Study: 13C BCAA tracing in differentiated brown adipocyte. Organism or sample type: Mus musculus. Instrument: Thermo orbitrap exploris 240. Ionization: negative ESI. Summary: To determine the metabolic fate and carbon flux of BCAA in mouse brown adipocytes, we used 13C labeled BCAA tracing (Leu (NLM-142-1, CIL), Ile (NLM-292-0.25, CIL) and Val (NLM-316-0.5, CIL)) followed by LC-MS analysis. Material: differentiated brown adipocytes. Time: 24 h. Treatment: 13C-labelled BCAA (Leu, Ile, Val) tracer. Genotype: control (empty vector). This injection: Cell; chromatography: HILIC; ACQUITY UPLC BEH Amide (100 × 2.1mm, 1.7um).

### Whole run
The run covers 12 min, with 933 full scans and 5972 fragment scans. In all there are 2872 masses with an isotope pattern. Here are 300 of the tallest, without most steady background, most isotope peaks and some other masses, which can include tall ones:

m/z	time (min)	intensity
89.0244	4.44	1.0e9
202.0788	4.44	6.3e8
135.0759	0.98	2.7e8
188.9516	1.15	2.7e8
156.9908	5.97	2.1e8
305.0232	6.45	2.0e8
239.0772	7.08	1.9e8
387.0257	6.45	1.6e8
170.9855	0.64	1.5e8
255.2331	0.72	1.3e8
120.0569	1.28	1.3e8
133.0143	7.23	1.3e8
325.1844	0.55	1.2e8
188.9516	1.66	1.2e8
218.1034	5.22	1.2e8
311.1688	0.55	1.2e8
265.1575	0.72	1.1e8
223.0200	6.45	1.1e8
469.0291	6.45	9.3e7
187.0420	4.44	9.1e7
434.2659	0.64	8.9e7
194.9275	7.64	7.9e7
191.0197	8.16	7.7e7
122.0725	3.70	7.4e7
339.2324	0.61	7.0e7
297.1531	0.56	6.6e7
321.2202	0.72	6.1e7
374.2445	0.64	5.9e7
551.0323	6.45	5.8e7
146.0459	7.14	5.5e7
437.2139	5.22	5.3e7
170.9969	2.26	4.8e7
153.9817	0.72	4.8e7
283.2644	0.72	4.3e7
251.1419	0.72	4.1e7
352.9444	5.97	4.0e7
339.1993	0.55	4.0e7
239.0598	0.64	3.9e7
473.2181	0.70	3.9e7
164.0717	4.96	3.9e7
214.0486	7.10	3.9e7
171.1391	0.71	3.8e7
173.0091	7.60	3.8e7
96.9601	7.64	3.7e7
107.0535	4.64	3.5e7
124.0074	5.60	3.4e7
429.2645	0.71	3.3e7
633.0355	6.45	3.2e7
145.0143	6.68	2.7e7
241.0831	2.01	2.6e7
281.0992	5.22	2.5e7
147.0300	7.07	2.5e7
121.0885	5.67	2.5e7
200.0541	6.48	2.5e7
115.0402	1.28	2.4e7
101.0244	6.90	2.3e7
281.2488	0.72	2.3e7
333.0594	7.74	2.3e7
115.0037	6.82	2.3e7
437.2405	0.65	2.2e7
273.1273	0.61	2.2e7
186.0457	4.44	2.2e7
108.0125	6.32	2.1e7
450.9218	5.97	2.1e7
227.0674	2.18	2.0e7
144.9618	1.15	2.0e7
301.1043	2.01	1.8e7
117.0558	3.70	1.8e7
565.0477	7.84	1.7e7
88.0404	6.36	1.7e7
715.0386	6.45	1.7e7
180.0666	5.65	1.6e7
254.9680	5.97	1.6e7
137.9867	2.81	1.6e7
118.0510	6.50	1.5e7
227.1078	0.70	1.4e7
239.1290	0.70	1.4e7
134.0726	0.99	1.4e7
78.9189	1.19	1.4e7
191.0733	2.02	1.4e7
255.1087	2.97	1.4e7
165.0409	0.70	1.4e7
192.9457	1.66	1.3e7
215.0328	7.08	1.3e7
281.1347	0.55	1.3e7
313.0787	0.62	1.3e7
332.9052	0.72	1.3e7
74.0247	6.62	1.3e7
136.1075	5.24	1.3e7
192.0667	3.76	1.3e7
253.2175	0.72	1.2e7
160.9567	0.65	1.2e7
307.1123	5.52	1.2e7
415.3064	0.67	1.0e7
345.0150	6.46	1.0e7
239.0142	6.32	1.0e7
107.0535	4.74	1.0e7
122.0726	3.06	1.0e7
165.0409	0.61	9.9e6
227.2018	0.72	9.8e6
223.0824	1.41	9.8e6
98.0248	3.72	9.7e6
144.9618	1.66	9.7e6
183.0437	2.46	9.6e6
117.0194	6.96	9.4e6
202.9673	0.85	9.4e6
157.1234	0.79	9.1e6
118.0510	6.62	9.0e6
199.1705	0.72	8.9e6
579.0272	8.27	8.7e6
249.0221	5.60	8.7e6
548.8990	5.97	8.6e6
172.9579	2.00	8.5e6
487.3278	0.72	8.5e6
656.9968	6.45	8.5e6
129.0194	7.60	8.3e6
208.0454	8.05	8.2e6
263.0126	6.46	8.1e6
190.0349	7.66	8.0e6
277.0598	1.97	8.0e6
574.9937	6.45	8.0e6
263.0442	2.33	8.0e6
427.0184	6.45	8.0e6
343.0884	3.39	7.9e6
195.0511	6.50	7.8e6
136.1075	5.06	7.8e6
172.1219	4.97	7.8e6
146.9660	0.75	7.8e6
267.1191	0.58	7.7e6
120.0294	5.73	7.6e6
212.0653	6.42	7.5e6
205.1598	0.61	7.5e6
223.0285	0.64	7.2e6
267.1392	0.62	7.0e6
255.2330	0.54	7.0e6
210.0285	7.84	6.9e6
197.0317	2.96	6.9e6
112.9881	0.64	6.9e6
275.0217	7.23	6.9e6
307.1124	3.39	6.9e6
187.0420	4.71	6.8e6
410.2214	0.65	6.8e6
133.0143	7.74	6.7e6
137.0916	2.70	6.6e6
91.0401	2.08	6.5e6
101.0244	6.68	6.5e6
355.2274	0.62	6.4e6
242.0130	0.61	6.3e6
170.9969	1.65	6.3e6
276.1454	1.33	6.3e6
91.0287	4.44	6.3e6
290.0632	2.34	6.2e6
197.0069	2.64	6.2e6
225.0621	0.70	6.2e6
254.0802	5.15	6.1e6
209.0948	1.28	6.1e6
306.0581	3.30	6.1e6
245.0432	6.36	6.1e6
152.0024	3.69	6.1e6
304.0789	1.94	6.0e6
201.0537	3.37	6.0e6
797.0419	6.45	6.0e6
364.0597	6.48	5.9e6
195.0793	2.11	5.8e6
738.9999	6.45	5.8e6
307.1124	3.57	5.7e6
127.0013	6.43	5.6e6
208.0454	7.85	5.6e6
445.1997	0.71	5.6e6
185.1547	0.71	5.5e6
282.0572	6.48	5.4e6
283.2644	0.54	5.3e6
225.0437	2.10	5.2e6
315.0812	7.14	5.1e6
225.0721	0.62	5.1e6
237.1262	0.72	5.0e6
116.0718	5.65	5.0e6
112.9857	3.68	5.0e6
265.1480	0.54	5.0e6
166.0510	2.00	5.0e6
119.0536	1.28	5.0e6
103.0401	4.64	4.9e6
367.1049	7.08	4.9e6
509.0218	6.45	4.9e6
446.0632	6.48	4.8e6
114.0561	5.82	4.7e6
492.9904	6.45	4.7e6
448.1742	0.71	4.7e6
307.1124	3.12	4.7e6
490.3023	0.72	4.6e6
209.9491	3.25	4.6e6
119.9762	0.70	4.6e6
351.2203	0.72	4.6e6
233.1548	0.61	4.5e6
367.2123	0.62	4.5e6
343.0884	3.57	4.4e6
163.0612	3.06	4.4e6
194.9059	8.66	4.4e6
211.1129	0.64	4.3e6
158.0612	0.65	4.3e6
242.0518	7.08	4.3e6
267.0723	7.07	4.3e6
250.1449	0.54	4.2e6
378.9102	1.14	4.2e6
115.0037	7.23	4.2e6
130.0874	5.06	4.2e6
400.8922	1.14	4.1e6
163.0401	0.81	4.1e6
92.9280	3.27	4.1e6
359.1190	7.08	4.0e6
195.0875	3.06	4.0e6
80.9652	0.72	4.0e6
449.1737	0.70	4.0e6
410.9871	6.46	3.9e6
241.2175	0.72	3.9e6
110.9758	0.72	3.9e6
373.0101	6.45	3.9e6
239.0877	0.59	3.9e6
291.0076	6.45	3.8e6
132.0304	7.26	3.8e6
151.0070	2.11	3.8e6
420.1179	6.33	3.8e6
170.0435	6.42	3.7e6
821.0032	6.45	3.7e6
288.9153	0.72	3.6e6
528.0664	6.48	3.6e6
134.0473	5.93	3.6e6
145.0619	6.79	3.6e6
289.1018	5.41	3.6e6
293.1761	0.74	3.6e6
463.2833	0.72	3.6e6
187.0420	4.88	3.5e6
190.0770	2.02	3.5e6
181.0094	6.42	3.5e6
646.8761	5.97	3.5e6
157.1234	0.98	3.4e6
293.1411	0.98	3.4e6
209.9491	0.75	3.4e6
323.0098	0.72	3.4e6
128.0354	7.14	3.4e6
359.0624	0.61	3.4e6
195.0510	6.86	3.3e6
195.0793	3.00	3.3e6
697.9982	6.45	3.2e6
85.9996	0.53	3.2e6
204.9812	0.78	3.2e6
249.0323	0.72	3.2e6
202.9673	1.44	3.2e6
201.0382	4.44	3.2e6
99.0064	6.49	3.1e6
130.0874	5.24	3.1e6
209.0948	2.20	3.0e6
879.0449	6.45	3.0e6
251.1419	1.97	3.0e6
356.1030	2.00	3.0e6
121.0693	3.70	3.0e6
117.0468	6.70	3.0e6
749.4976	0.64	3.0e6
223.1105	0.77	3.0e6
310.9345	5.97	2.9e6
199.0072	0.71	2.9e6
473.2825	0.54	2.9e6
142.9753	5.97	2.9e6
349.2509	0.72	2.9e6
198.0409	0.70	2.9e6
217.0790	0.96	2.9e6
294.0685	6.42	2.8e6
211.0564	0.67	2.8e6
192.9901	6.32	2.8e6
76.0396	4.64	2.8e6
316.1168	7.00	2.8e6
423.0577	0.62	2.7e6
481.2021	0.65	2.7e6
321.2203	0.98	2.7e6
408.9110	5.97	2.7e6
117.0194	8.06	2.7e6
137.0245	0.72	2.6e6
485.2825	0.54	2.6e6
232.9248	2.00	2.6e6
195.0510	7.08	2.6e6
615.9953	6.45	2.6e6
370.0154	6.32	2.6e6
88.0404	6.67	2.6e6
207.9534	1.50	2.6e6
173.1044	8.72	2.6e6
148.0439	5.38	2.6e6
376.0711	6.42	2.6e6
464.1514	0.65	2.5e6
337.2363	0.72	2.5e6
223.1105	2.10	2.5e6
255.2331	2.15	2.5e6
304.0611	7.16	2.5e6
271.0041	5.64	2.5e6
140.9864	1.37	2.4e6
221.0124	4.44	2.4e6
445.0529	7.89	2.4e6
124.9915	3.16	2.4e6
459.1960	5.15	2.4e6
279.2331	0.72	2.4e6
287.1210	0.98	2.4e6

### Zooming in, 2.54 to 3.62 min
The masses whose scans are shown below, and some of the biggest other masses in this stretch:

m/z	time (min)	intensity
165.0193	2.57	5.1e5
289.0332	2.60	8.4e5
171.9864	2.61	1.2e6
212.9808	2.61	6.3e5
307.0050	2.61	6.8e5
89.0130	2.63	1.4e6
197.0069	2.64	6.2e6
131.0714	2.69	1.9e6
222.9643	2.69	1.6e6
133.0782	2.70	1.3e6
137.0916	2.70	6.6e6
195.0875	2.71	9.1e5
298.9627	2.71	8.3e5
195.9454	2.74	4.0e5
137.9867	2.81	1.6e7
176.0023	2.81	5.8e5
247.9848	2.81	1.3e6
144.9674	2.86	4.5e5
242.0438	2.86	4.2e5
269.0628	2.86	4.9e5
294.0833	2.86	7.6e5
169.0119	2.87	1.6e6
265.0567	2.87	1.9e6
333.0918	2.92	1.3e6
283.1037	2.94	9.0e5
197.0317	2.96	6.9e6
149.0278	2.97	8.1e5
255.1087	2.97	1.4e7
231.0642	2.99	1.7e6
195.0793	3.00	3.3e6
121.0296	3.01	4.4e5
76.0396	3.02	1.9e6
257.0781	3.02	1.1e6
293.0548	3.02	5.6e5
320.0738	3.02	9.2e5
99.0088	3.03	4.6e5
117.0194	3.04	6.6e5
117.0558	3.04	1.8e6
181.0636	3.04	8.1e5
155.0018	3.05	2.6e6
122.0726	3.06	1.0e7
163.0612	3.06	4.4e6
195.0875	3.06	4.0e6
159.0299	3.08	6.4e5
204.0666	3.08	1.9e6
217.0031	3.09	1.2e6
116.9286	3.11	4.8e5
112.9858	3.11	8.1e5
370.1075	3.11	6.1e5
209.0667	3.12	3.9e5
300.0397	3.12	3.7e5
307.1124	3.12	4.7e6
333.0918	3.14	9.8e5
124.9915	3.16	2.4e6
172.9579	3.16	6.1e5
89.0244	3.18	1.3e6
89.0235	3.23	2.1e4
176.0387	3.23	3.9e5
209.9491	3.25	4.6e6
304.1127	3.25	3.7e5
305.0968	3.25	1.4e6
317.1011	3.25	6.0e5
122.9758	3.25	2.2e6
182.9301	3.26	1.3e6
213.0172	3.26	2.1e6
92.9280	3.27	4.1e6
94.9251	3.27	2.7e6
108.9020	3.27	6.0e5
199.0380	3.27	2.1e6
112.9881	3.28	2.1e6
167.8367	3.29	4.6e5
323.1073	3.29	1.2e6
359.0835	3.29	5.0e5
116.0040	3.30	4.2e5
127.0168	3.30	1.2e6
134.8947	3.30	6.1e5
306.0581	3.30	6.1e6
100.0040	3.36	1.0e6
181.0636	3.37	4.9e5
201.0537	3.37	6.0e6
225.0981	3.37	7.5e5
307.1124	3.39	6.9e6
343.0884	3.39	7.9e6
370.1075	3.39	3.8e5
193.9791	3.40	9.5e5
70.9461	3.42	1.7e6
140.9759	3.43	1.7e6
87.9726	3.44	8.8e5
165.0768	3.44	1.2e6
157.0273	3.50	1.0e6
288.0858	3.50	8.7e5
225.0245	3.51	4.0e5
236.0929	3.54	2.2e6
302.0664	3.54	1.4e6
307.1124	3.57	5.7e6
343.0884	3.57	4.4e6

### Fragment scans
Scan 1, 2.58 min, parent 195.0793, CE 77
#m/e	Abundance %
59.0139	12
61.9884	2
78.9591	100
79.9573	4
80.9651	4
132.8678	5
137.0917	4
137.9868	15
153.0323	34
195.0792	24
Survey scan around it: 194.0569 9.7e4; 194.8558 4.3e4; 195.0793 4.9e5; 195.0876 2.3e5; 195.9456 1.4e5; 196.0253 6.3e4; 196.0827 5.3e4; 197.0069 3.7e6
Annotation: Likely formula C7H17O4P ([M-H]-, ion C7H16O4P-). Class: Organic phosphoric acids and derivatives.
Annotated peaks:
195.0792 C7H16O4P- (precursor)
153.0323 C4H10O4P-
78.9591 O3P-
Structure candidates for C7H17O4P [M-H]-, most likely first:
2-methylpropyl propan-2-yl hydrogen phosphate, CC(C)COP(=O)(O)OC(C)C 34%
butyl propan-2-yl hydrogen phosphate, CCCCOP(=O)(O)OC(C)C 5%
other 61%

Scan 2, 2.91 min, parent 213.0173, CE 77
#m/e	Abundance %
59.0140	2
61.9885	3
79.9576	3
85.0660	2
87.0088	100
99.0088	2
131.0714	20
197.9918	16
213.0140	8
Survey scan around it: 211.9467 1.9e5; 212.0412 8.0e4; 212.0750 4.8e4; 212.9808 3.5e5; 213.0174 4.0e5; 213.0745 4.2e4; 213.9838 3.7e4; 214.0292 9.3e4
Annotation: Tentative composition C6H10ClO6-.
Annotated peaks:
87.0088 C3H3O3-
Structure candidates for C6H10O6 [M+Cl]-, most likely first:
2,3,4-trihydroxy-5-(hydroxymethyl)oxolane-2-carbaldehyde, O=CC1(O)OC(CO)C(O)C1O 8%
Glucosone, O=CC(=O)C(O)C(O)C(O)CO 8%
[(2R,3S,4R)-3,4,5-trihydroxy-1-oxopentan-2-yl] formate, O=COC(C=O)C(O)C(O)CO 5%
[2,4-dihydroxy-5-(hydroxymethyl)oxolan-3-yl] formate, O=COC1C(O)OC(CO)C1O 4%
2-hydroxy-2-[(1R,2R)-1,2,3-trihydroxypropyl]propanedial, O=CC(O)(C=O)C(O)C(O)CO 4%
other 71%

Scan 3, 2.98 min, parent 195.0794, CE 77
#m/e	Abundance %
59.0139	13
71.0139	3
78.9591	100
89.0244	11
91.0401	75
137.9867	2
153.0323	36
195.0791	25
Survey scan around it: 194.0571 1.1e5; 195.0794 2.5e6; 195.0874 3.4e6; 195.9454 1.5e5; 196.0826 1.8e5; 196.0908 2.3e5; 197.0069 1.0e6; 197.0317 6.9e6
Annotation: Likely formula C7H17O4P ([M-H]-, ion C7H16O4P-). Class: Organic phosphoric acids and derivatives. This scan alone may not settle the call. The spectrum may be mixed.
Annotated peaks:
195.0791 C7H16O4P- (precursor)
153.0323 C4H10O4P-
78.9591 O3P-
Structure candidates for C7H17O4P [M-H]-, most likely first:
2-methylpropyl propan-2-yl hydrogen phosphate, CC(C)COP(=O)(O)OC(C)C 31%
butyl propan-2-yl hydrogen phosphate, CCCCOP(=O)(O)OC(C)C 5%
other 64%

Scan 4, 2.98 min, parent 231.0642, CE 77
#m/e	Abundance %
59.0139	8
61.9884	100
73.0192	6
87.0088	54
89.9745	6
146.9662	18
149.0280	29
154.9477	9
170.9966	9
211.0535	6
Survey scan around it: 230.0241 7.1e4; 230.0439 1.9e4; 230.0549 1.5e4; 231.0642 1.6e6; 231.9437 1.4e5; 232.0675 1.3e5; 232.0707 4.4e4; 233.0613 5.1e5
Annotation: Composition C7H16ClO6-; not identified further. This ion alone may not settle the call. Much of the strong signal is not assigned to this ion.

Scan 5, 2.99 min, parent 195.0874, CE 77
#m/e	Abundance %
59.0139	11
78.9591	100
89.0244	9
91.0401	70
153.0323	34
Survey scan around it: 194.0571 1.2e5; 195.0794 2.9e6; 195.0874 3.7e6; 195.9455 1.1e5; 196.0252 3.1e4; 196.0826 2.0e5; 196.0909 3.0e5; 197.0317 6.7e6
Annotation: Composition C7H15O6-; not identified further. This scan alone may not settle the call. Much of the strong signal is not assigned to this ion.

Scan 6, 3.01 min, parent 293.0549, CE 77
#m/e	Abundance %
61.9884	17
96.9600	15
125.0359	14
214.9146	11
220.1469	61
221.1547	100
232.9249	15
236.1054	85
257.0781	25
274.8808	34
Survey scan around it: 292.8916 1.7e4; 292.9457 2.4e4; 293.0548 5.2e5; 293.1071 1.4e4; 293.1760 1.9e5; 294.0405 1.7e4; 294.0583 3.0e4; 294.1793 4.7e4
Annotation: Composition C10H14ClN2O6-; not identified further. Much of the strong signal is not assigned to this ion.

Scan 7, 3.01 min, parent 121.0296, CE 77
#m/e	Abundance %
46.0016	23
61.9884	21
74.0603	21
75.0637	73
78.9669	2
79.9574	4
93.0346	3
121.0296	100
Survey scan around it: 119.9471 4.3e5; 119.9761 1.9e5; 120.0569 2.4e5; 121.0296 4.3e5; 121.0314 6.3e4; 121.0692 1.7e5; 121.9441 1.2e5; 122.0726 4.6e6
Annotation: Tentative composition C7H5O2-.

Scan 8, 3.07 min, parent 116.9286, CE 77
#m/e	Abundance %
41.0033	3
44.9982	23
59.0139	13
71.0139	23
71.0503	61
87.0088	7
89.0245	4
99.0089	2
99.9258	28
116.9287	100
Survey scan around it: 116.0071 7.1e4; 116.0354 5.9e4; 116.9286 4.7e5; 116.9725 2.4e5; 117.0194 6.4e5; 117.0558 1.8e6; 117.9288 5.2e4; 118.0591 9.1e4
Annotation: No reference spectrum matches. Formula: undetermined. The spectrum may be mixed.

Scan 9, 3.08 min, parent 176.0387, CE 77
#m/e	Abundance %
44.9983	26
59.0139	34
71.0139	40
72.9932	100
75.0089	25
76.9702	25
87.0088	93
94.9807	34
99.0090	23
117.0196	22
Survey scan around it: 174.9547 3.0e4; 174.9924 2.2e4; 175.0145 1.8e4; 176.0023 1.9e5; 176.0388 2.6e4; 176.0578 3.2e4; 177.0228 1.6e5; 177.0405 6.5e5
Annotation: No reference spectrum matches. Formula: undetermined. Small ions: 99.0090 C4H3O3-, 87.0088 C3H3O3-, 75.0089 C2H3O3-, 72.9932 C2HO3-, 71.0139 C3H3O2-, 59.0139 C2H3O2-. The spectrum may be mixed.

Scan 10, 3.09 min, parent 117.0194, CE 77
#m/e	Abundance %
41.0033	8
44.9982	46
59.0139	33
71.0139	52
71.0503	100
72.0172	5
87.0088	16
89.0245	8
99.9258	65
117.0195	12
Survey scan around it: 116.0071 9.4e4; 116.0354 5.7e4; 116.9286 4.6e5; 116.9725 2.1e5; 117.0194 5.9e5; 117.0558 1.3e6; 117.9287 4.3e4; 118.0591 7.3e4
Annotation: Composition C4H5O4-; not identified further. The spectrum may be mixed.

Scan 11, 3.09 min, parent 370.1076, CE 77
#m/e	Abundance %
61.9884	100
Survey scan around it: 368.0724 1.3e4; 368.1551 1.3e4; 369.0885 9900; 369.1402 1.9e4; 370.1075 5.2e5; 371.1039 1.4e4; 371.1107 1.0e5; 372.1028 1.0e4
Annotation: Tentative composition C15H20N3O6S-. This scan alone may not settle the call.

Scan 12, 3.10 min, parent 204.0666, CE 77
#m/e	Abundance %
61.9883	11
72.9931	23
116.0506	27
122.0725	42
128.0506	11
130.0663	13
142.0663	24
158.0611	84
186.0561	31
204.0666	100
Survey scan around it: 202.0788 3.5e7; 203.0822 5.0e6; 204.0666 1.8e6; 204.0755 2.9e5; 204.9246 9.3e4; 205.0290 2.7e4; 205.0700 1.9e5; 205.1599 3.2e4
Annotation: [M-H]-, C11H11NO3, O=C(O)C(O)Cc1c[nH]c2ccccc12, Indolelactic acid [level 2]. (Indoles and derivatives).
Annotated peaks:
204.0666 C11H10NO3- (precursor)
186.0561 C11H8NO2-
158.0611 C10H8NO-
142.0663 C10H8N-
130.0663 C9H8N- (*Cc1c[nH]c2ccccc12)
128.0506 C9H6N- (*Cc1c[nH]c2ccccc12)
116.0506 C8H6N- (*c1c[nH]c2ccccc12)
72.9931 C2HO3-

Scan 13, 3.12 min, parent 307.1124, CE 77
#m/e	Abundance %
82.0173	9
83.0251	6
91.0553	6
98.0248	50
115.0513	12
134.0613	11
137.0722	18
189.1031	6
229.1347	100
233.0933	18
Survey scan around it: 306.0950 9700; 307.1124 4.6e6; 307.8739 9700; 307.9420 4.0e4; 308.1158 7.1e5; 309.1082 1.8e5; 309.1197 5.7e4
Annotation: Likely benzylpenilloic acid, CC1(C)SC(CNC(=O)Cc2ccccc2)NC1C(=O)O (C15H20N2O3S, [M-H]-). Class: Carboxylic acids and derivatives.
Annotated peaks:
233.0933 C12H13N2O3-
229.1347 C14H17N2O-
189.1031 C11H13N2O-
137.0722 C7H9N2O-
134.0613 C8H8NO- (*NC(=O)Cc1ccccc1)
115.0513 C4H7N2O2-
98.0248 C4H4NO2-
91.0553 C7H7- (*Cc1ccccc1)
83.0251 C3H3N2O-
Structure candidates for C15H20N2O3S [M-H]-, most likely first:
benzylpenilloic acid, CC1(C)SC(CNC(=O)Cc2ccccc2)NC1C(=O)O 78%
other 22%

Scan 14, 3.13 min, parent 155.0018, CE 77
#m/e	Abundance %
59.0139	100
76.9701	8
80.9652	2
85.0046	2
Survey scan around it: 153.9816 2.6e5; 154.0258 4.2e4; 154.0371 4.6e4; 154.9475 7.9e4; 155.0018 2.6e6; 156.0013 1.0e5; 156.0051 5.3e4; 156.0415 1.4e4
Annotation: Tentative composition C3H7O5S-. The call may need more than this one scan.
Annotated peaks:
76.9701 CHO2S-
59.0139 C2H3O2-
Structure candidates for C3H8O5S [M-H]-, most likely first:
LLQ, O=S(=O)(O)CC(O)CO 45%
2,2-dihydroxypropane-1-sulfonic acid, CC(O)(O)CS(=O)(=O)O 3%
other 52%

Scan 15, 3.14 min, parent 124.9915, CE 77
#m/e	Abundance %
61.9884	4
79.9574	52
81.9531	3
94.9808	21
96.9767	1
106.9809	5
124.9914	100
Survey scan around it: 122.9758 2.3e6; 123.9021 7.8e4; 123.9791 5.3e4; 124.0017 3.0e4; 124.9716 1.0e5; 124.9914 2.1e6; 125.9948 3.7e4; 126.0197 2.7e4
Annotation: Likely Isethionic acid, O=S(=O)(O)CCO (C2H6O4S, [M-H]-). Class: Organic sulfonic acids and derivatives.
Annotated peaks:
124.9914 C2H5O4S- (precursor)
106.9809 C2H3O3S-
94.9808 CH3O3S-
Structure candidates for C2H6O4S [M-H]-, most likely first:
Isethionic acid, O=S(=O)(O)CCO 89%
other 11%

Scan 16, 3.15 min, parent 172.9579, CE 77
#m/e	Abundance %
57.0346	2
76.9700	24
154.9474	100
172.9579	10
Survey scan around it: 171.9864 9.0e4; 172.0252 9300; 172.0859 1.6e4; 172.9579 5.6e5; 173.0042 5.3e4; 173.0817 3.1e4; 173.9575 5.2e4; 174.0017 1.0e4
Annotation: Reads as inorganic or metal-containing ion.

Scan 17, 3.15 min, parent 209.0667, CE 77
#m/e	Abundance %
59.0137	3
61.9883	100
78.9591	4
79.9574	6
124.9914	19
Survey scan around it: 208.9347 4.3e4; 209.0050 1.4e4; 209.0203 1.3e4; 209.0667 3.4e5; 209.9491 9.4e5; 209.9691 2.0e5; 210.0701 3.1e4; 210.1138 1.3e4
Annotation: Tentative composition C7H13O7-. Much of the strong signal is not assigned to this ion.

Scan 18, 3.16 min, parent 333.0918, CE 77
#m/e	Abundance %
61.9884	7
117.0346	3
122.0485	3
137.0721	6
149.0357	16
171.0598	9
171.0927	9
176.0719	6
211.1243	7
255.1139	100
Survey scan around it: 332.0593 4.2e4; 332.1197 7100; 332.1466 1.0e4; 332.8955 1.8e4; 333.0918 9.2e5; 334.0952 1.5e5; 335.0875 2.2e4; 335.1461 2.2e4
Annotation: Composition C16H17N2O4S-; not identified further.
Annotated peaks:
255.1139 C15H15N2O2-
211.1243 C14H15N2-
176.0719 C10H10NO2-
171.0927 C11H11N2-
171.0598 C7H11N2OS-
149.0357 C7H5N2O2-
137.0721 C7H9N2O-

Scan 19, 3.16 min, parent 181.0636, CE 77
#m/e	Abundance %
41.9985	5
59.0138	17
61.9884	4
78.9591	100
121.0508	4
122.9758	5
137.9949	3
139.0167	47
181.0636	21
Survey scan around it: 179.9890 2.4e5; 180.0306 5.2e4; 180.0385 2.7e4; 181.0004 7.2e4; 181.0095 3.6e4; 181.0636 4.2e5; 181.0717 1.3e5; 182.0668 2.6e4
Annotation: Likely formula C6H15O4P ([M-H]-, ion C6H14O4P-). Class: Organic phosphoric acids and derivatives.
Annotated peaks:
181.0636 C6H14O4P- (precursor)
139.0167 C3H8O4P-
78.9591 O3P-
Structure candidates for C6H15O4P [M-H]-, most likely first:
Diisopropylphosphate, CC(C)OP(=O)(O)OC(C)C 41%
other 59%

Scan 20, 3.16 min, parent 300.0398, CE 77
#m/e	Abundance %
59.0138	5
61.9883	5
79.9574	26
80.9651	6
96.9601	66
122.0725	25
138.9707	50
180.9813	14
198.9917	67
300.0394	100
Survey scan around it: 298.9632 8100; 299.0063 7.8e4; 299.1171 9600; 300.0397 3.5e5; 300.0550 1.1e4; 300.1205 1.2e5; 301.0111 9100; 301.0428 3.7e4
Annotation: [M-H]- of C8H15NO9S; best candidate, uncertain: N-Acetylglucosamine 6-sulfate, CC(=O)NC1C(O)OC(COS(=O)(=O)O)C(O)C1O. Class: Organooxygen compounds.
Annotated peaks:
300.0394 C8H14NO9S- (precursor)
198.9917 C4H7O7S-
180.9813 C4H5O6S-
138.9707 C2H3O5S-
96.9601 HO4S-
80.9651 HO3S-
59.0138 C2H3O2-
Structure candidates for C8H15NO9S [M-H]-, most likely first:
N-Acetylglucosamine 6-sulfate, CC(=O)NC1C(O)OC(COS(=O)(=O)O)C(O)C1O 69%
N-Acetylgalactosamine 6-sulfate, CC(=O)NC(C=O)C(O)C(O)C(O)COS(=O)(=O)O 3%
other 28%

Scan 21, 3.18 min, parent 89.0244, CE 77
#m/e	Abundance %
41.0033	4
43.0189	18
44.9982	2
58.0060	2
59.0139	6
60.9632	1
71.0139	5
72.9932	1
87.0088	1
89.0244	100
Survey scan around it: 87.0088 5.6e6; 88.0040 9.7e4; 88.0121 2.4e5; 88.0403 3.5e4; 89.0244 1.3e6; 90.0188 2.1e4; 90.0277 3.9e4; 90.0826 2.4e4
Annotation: C3H6O3, [M-H]-: Lactic acid or an isomer (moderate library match). CC(O)C(=O)O. Class: Hydroxy acids and derivatives.
Annotated peaks:
89.0244 C3H5O3- (precursor)
71.0139 C3H3O2-
44.9982 CHO2-
43.0189 C2H3O-
41.0033 C2HO-

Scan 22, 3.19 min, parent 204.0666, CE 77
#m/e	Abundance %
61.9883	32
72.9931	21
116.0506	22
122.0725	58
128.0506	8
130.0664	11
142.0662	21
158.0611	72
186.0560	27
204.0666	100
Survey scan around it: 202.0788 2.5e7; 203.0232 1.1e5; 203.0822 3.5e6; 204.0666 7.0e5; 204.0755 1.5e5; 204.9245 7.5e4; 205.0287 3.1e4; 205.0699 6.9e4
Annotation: Composition C11H10NO3-; not identified further. Class: Indoles and derivatives.
Annotated peaks:
204.0666 C11H10NO3- (precursor)
186.0560 C11H8NO2-
158.0611 C10H8NO-
142.0662 C10H8N-
130.0664 C9H8N-
128.0506 C9H6N-
116.0506 C8H6N-
72.9931 C2HO3-

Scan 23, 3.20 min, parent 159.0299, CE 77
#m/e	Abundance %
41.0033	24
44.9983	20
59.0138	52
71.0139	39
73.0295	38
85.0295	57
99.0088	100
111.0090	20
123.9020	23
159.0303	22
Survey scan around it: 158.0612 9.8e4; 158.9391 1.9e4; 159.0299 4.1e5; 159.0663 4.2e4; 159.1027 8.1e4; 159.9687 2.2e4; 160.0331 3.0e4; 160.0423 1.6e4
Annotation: Composition C6H7O5-; not identified further.
Annotated peaks:
159.0303 C6H7O5- (precursor)
111.0090 C5H3O3-
99.0088 C4H3O3-
85.0295 C4H5O2-
73.0295 C3H5O2-
71.0139 C3H3O2-
59.0138 C2H3O2-
44.9983 CHO2-
41.0033 C2HO-

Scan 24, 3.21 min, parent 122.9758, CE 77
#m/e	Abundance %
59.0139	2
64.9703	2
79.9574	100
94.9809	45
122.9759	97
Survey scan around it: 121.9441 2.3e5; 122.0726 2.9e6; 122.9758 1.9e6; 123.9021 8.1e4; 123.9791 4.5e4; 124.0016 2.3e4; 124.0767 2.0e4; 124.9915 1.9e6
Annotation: Likely formula C2H4O4S ([M-H]-, ion C2H3O4S-). Class: Organic sulfonic acids and derivatives.
Annotated peaks:
122.9759 C2H3O4S- (precursor)
94.9809 CH3O3S-
Structure candidates for C2H4O4S [M-H]-, most likely first:
Sulfoacetaldehyde, O=CCS(=O)(=O)O 48%
oxirane-2-sulfonic acid, O=S(=O)(O)C1CO1 4%
other 48%

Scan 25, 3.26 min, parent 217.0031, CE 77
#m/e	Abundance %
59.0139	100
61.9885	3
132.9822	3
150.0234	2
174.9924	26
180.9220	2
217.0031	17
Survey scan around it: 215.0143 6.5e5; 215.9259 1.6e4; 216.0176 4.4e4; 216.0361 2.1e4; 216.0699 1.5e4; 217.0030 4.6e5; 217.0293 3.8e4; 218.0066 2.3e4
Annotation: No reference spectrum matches. Candidate ion formulas, none certain: C4H11O6P2-, score 0.16. Mass differences fit C2H2O to 174.9924. Small ions: 59.0139 C2H3O2-.

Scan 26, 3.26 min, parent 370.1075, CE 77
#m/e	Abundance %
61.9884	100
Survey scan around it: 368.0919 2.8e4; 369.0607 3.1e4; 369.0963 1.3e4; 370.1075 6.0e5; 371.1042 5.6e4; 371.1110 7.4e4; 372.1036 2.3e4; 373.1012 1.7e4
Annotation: Appears at about the same time as scan 13, and the two masses fit one molecule, C15H20N2O3S, as [M-H]- there and [M+NO3]- here. So this ion is probably C15H20N3O6S-.

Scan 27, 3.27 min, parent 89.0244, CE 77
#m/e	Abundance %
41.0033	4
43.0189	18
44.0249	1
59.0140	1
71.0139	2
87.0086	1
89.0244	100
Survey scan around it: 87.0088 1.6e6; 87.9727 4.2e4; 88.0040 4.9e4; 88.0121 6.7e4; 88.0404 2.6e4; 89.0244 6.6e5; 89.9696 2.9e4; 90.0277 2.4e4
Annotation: Composition C3H5O3-; not identified further. May be an in-source fragment.
Annotated peaks:
89.0244 C3H5O3- (precursor)
71.0139 C3H3O2-
59.0140 C2H3O2-
43.0189 C2H3O-
41.0033 C2HO-

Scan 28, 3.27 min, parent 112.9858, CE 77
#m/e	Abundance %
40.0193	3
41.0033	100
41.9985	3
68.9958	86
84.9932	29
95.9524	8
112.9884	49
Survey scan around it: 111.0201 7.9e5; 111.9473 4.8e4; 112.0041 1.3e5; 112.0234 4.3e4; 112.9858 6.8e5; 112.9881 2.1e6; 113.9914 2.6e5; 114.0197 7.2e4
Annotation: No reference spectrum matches. Formula: undetermined. Mass differences fit CO2 to 68.9958. Small ions: 41.0033 C2HO-.

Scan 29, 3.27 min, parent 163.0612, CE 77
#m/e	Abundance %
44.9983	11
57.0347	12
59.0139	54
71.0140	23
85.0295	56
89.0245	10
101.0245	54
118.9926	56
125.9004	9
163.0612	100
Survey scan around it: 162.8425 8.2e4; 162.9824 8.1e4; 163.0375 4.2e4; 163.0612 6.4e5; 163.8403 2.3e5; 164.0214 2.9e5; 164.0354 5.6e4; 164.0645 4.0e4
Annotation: Composition C6H11O5-; not identified further.
Annotated peaks:
163.0612 C6H11O5- (precursor)
101.0245 C4H5O3-
89.0245 C3H5O3-
85.0295 C4H5O2-
71.0140 C3H3O2-
59.0139 C2H3O2-
57.0347 C3H5O-
44.9983 CHO2-

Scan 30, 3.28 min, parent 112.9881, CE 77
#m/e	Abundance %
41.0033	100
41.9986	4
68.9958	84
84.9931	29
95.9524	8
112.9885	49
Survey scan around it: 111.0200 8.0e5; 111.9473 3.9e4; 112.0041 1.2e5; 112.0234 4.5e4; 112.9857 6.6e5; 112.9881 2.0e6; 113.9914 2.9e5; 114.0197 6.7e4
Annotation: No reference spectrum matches. Formula: undetermined. Mass differences fit CO to 84.9931. Small ions: 41.0033 C2HO-.

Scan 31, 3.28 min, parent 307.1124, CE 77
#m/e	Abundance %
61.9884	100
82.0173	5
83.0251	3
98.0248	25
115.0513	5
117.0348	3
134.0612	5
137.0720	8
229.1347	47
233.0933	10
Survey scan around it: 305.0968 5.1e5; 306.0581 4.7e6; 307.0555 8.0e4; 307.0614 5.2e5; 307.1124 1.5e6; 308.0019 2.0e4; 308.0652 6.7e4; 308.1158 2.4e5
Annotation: Composition C15H19N2O3S-; not identified further. Class: Carboxylic acids and derivatives.
Annotated peaks:
233.0933 C12H13N2O3-
229.1347 C14H17N2O-
137.0720 C7H9N2O-
134.0612 C8H8NO-
115.0513 C4H7N2O2-
98.0248 C4H4NO2-

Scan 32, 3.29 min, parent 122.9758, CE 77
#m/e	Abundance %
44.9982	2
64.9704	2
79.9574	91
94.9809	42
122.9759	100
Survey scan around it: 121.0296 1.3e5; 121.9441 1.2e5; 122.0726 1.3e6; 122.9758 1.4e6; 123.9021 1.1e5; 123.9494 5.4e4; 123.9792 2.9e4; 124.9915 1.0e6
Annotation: Likely formula C2H4O4S ([M-H]-, ion C2H3O4S-). Class: Organic sulfonic acids and derivatives.
Annotated peaks:
122.9759 C2H3O4S- (precursor)
94.9809 CH3O3S-
Structure candidates for C2H4O4S [M-H]-, most likely first:
Sulfoacetaldehyde, O=CCS(=O)(=O)O 48%
oxirane-2-sulfonic acid, O=S(=O)(O)C1CO1 4%
other 48%

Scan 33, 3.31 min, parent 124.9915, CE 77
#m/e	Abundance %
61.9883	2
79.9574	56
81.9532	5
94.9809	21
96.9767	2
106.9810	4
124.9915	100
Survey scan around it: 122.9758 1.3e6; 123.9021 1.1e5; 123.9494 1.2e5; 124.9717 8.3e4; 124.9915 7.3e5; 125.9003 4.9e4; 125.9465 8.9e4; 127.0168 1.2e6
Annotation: Likely Isethionic acid, O=S(=O)(O)CCO (C2H6O4S, [M-H]-). Class: Organic sulfonic acids and derivatives.
Annotated peaks:
124.9915 C2H5O4S- (precursor)
106.9810 C2H3O3S-
94.9809 CH3O3S-
Structure candidates for C2H6O4S [M-H]-, most likely first:
Isethionic acid, O=S(=O)(O)CCO 89%
other 11%

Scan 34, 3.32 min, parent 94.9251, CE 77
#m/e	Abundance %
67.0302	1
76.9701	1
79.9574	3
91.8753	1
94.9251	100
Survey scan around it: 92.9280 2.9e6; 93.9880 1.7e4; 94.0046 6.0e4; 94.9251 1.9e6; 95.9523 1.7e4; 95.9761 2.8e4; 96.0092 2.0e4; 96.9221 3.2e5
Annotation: Reads as inorganic or metal-containing ion. This scan alone may not settle the call.

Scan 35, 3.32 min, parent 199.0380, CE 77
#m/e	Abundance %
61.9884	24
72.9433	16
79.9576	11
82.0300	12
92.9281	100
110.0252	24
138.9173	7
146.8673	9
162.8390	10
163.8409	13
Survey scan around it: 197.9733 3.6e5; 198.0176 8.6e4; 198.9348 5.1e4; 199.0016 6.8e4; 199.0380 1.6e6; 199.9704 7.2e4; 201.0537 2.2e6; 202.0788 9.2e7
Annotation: Reads as inorganic or metal-containing ion.

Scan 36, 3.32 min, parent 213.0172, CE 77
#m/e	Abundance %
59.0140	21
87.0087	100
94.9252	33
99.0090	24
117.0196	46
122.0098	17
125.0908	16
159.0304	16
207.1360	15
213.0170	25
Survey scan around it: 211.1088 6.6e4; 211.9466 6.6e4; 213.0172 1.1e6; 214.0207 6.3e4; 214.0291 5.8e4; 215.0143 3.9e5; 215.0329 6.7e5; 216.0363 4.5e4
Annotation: Tentative composition C6H10ClO6-.
Annotated peaks:
213.0170 C6H10ClO6- (precursor)
159.0304 C6H7O5-
117.0196 C4H5O4-
99.0090 C4H3O3-
87.0087 C3H3O3-
59.0140 C2H3O2-
Structure candidates, most likely first:
1-chloro-1,2,4,5,6-pentahydroxyhexan-3-one, O=C(C(O)C(O)Cl)C(O)C(O)CO as [M-H]- 27%
Glucosone, O=CC(=O)C(O)C(O)C(O)CO as [M+Cl]- 13%
4-chloro-6-(hydroxymethyl)oxane-2,3,4,5-tetrol, OCC1OC(O)C(O)C(O)(Cl)C1O as [M-H]- 5%
other 55%

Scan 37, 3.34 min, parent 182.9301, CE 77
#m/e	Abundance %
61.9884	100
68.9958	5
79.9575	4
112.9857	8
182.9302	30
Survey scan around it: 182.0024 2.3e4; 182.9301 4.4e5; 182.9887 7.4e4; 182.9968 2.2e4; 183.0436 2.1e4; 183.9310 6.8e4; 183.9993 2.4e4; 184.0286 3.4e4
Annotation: Reads as inorganic or metal-containing ion. This scan alone may not settle the call.

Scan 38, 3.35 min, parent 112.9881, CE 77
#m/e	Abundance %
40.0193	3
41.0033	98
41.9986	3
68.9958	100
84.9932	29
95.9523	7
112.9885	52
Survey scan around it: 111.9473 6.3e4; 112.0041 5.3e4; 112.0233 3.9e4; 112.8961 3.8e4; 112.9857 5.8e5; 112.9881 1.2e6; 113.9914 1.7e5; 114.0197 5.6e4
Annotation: Likely formula C4H2O4 ([M-H]-, ion C4HO4-).
Annotated peaks:
112.9885 C4HO4- (precursor)
84.9932 C3HO3-
41.0033 C2HO-
Structure candidates for C4H2O4 [M-H]-, most likely first:
1,4-dioxine-2,3-dione, O=c1occoc1=O 12%
O=C1C=C(O)OC1=O (in silico) 9%
4-hydroxyfuran-2,3-dione, O=C1OC=C(O)C1=O 9%
other 70%

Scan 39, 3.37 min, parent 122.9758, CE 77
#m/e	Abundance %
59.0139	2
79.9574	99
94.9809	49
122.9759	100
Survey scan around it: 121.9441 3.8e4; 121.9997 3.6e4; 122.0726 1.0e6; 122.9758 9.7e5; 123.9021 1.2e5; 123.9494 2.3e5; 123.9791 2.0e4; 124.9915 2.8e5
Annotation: Likely formula C2H4O4S ([M-H]-, ion C2H3O4S-). Class: Organic sulfonic acids and derivatives.
Annotated peaks:
122.9759 C2H3O4S- (precursor)
94.9809 CH3O3S-
Structure candidates for C2H4O4S [M-H]-, most likely first:
Sulfoacetaldehyde, O=CCS(=O)(=O)O 48%
oxirane-2-sulfonic acid, O=S(=O)(O)C1CO1 4%
other 48%

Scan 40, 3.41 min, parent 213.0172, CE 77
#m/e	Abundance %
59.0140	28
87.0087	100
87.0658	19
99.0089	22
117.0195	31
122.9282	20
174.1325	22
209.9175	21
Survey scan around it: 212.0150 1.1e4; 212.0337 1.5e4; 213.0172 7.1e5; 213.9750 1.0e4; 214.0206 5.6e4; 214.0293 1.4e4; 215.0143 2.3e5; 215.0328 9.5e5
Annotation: Tentative composition C6H10ClO6-.
Annotated peaks:
117.0195 C4H5O4-
99.0089 C4H3O3-
87.0087 C3H3O3-
59.0140 C2H3O2-

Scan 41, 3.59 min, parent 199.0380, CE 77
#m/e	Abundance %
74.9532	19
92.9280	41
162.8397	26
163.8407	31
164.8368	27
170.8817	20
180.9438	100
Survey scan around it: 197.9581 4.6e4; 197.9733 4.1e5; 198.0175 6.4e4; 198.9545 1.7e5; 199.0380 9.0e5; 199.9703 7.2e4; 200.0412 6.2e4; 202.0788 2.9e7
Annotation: Reads as inorganic or metal-containing ion.

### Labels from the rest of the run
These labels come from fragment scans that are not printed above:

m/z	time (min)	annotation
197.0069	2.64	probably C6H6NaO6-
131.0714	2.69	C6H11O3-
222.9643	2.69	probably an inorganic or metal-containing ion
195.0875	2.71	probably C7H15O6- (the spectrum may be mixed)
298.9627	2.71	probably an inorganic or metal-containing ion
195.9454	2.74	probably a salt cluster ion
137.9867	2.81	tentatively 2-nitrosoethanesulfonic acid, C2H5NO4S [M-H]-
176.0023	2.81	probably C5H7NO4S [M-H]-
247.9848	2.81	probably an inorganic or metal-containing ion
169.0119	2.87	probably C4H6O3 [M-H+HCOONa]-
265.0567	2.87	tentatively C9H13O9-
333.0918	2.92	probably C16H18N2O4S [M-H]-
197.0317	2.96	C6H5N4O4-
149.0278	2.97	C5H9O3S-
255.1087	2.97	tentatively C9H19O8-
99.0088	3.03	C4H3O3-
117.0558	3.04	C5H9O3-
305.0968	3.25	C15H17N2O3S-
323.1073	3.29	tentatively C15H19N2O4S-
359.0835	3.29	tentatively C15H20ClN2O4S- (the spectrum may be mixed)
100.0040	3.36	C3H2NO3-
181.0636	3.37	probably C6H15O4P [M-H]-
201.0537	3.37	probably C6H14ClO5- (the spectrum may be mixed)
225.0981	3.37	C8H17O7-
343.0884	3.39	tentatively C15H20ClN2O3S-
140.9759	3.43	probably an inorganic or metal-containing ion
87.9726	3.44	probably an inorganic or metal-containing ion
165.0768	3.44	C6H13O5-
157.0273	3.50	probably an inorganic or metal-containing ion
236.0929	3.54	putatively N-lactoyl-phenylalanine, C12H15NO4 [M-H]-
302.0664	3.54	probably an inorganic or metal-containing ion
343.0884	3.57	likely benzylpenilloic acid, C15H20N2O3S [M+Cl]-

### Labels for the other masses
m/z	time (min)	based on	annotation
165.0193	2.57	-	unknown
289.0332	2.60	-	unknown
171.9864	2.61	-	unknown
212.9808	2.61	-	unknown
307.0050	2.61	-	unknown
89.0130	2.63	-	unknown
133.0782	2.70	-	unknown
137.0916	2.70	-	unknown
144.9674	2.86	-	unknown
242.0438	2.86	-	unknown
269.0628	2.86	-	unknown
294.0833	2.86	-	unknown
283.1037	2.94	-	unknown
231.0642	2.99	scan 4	probably C7H16ClO6- (the spectrum may be mixed)
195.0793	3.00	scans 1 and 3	probably C7H17O4P [M-H]-
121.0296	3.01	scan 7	tentatively C7H5O2-
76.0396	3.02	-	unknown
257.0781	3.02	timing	probably [M-H]- of the molecule that gives 293.0548 (C10H14N2O6)
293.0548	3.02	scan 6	probably C10H14ClN2O6- (the spectrum may be mixed), which with 257.0781 and 320.0738 fits [M+Cl]- of C10H14N2O6
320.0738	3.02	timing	probably [M+NO3]- of the molecule that gives 293.0548 (C10H14N2O6)
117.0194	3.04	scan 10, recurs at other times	probably C4H5O4- (the spectrum may be mixed) (perhaps background, or a peak's tail)
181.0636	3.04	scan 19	probably C6H15O4P [M-H]-
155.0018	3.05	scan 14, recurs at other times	tentatively C3H7O5S- (perhaps background, or a peak's tail)
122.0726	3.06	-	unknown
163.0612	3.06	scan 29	C6H11O5-
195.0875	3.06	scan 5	probably C7H15O6- (the spectrum may be mixed)
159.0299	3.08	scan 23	C6H7O5-
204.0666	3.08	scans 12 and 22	putatively Indolelactic acid, C11H11NO3 [M-H]-
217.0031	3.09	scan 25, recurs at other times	unknown (perhaps background, or a peak's tail)
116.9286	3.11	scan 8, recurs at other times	unknown (perhaps background, or a peak's tail)
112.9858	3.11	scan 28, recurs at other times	unknown (perhaps background, or a peak's tail)
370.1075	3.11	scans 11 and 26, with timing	probably [M+NO3]- of the molecule that gives 307.1124 (likely benzylpenilloic acid)
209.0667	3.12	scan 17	tentatively C7H13O7- (the spectrum may be mixed)
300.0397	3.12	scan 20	tentatively N-Acetylglucosamine 6-sulfate, C8H15NO9S [M-H]-
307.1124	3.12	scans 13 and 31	likely benzylpenilloic acid, C15H20N2O3S [M-H]-
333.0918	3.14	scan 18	C16H17N2O4S-
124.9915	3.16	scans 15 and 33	likely Isethionic acid, C2H6O4S [M-H]-
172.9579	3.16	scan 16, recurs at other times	probably an inorganic or metal-containing ion (perhaps background, or a peak's tail)
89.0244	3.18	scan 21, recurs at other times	tentatively Lactic acid or an isomer, C3H6O3 [M-H]- (perhaps background, or a peak's tail)
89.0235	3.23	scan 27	C3H5O3-
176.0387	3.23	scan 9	unknown
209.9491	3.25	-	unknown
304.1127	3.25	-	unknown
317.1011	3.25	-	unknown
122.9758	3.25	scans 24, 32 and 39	probably C2H4O4S [M-H]-
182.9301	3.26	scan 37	probably an inorganic or metal-containing ion
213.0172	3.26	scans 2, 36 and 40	tentatively C6H10ClO6-
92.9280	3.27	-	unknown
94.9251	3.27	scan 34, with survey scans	probably an isotope peak of 92.9280
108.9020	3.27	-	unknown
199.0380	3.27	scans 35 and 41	probably an inorganic or metal-containing ion
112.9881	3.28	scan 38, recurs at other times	probably C4H2O4 [M-H]- (perhaps background, or a peak's tail)
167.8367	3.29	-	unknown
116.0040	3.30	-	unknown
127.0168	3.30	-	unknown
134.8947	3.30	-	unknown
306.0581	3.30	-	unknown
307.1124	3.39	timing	probably [M-H]- of the molecule that gives 343.0884 (tentatively C15H20N2O3S)
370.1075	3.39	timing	probably [M+NO3]- of the molecule that gives 343.0884 (tentatively C15H20N2O3S)
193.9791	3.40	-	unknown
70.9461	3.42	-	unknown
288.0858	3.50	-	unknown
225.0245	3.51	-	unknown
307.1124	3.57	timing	probably [M-H]- of the molecule that gives 343.0884 (likely benzylpenilloic acid)

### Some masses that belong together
- At 3.02 min, 3 masses probably come from one molecule, C10H14N2O6: 293.0548 [M+Cl]-, 257.0781 [M-H]- and 320.0738 [M+NO3]-.
- At 3.12 min, 2 masses probably come from one molecule, likely benzylpenilloic acid (C15H20N2O3S): 307.1124 [M-H]- and 370.1075 [M+NO3]-.
- At 3.39 min, 3 masses probably come from one molecule, C15H20N2O3S: 343.0884 [M+Cl]-, 307.1124 [M-H]- and 370.1075 [M+NO3]-.
- At 3.57 min, 2 masses probably come from one molecule, likely benzylpenilloic acid (C15H20N2O3S): 343.0884 [M+Cl]- and 307.1124 [M-H]-.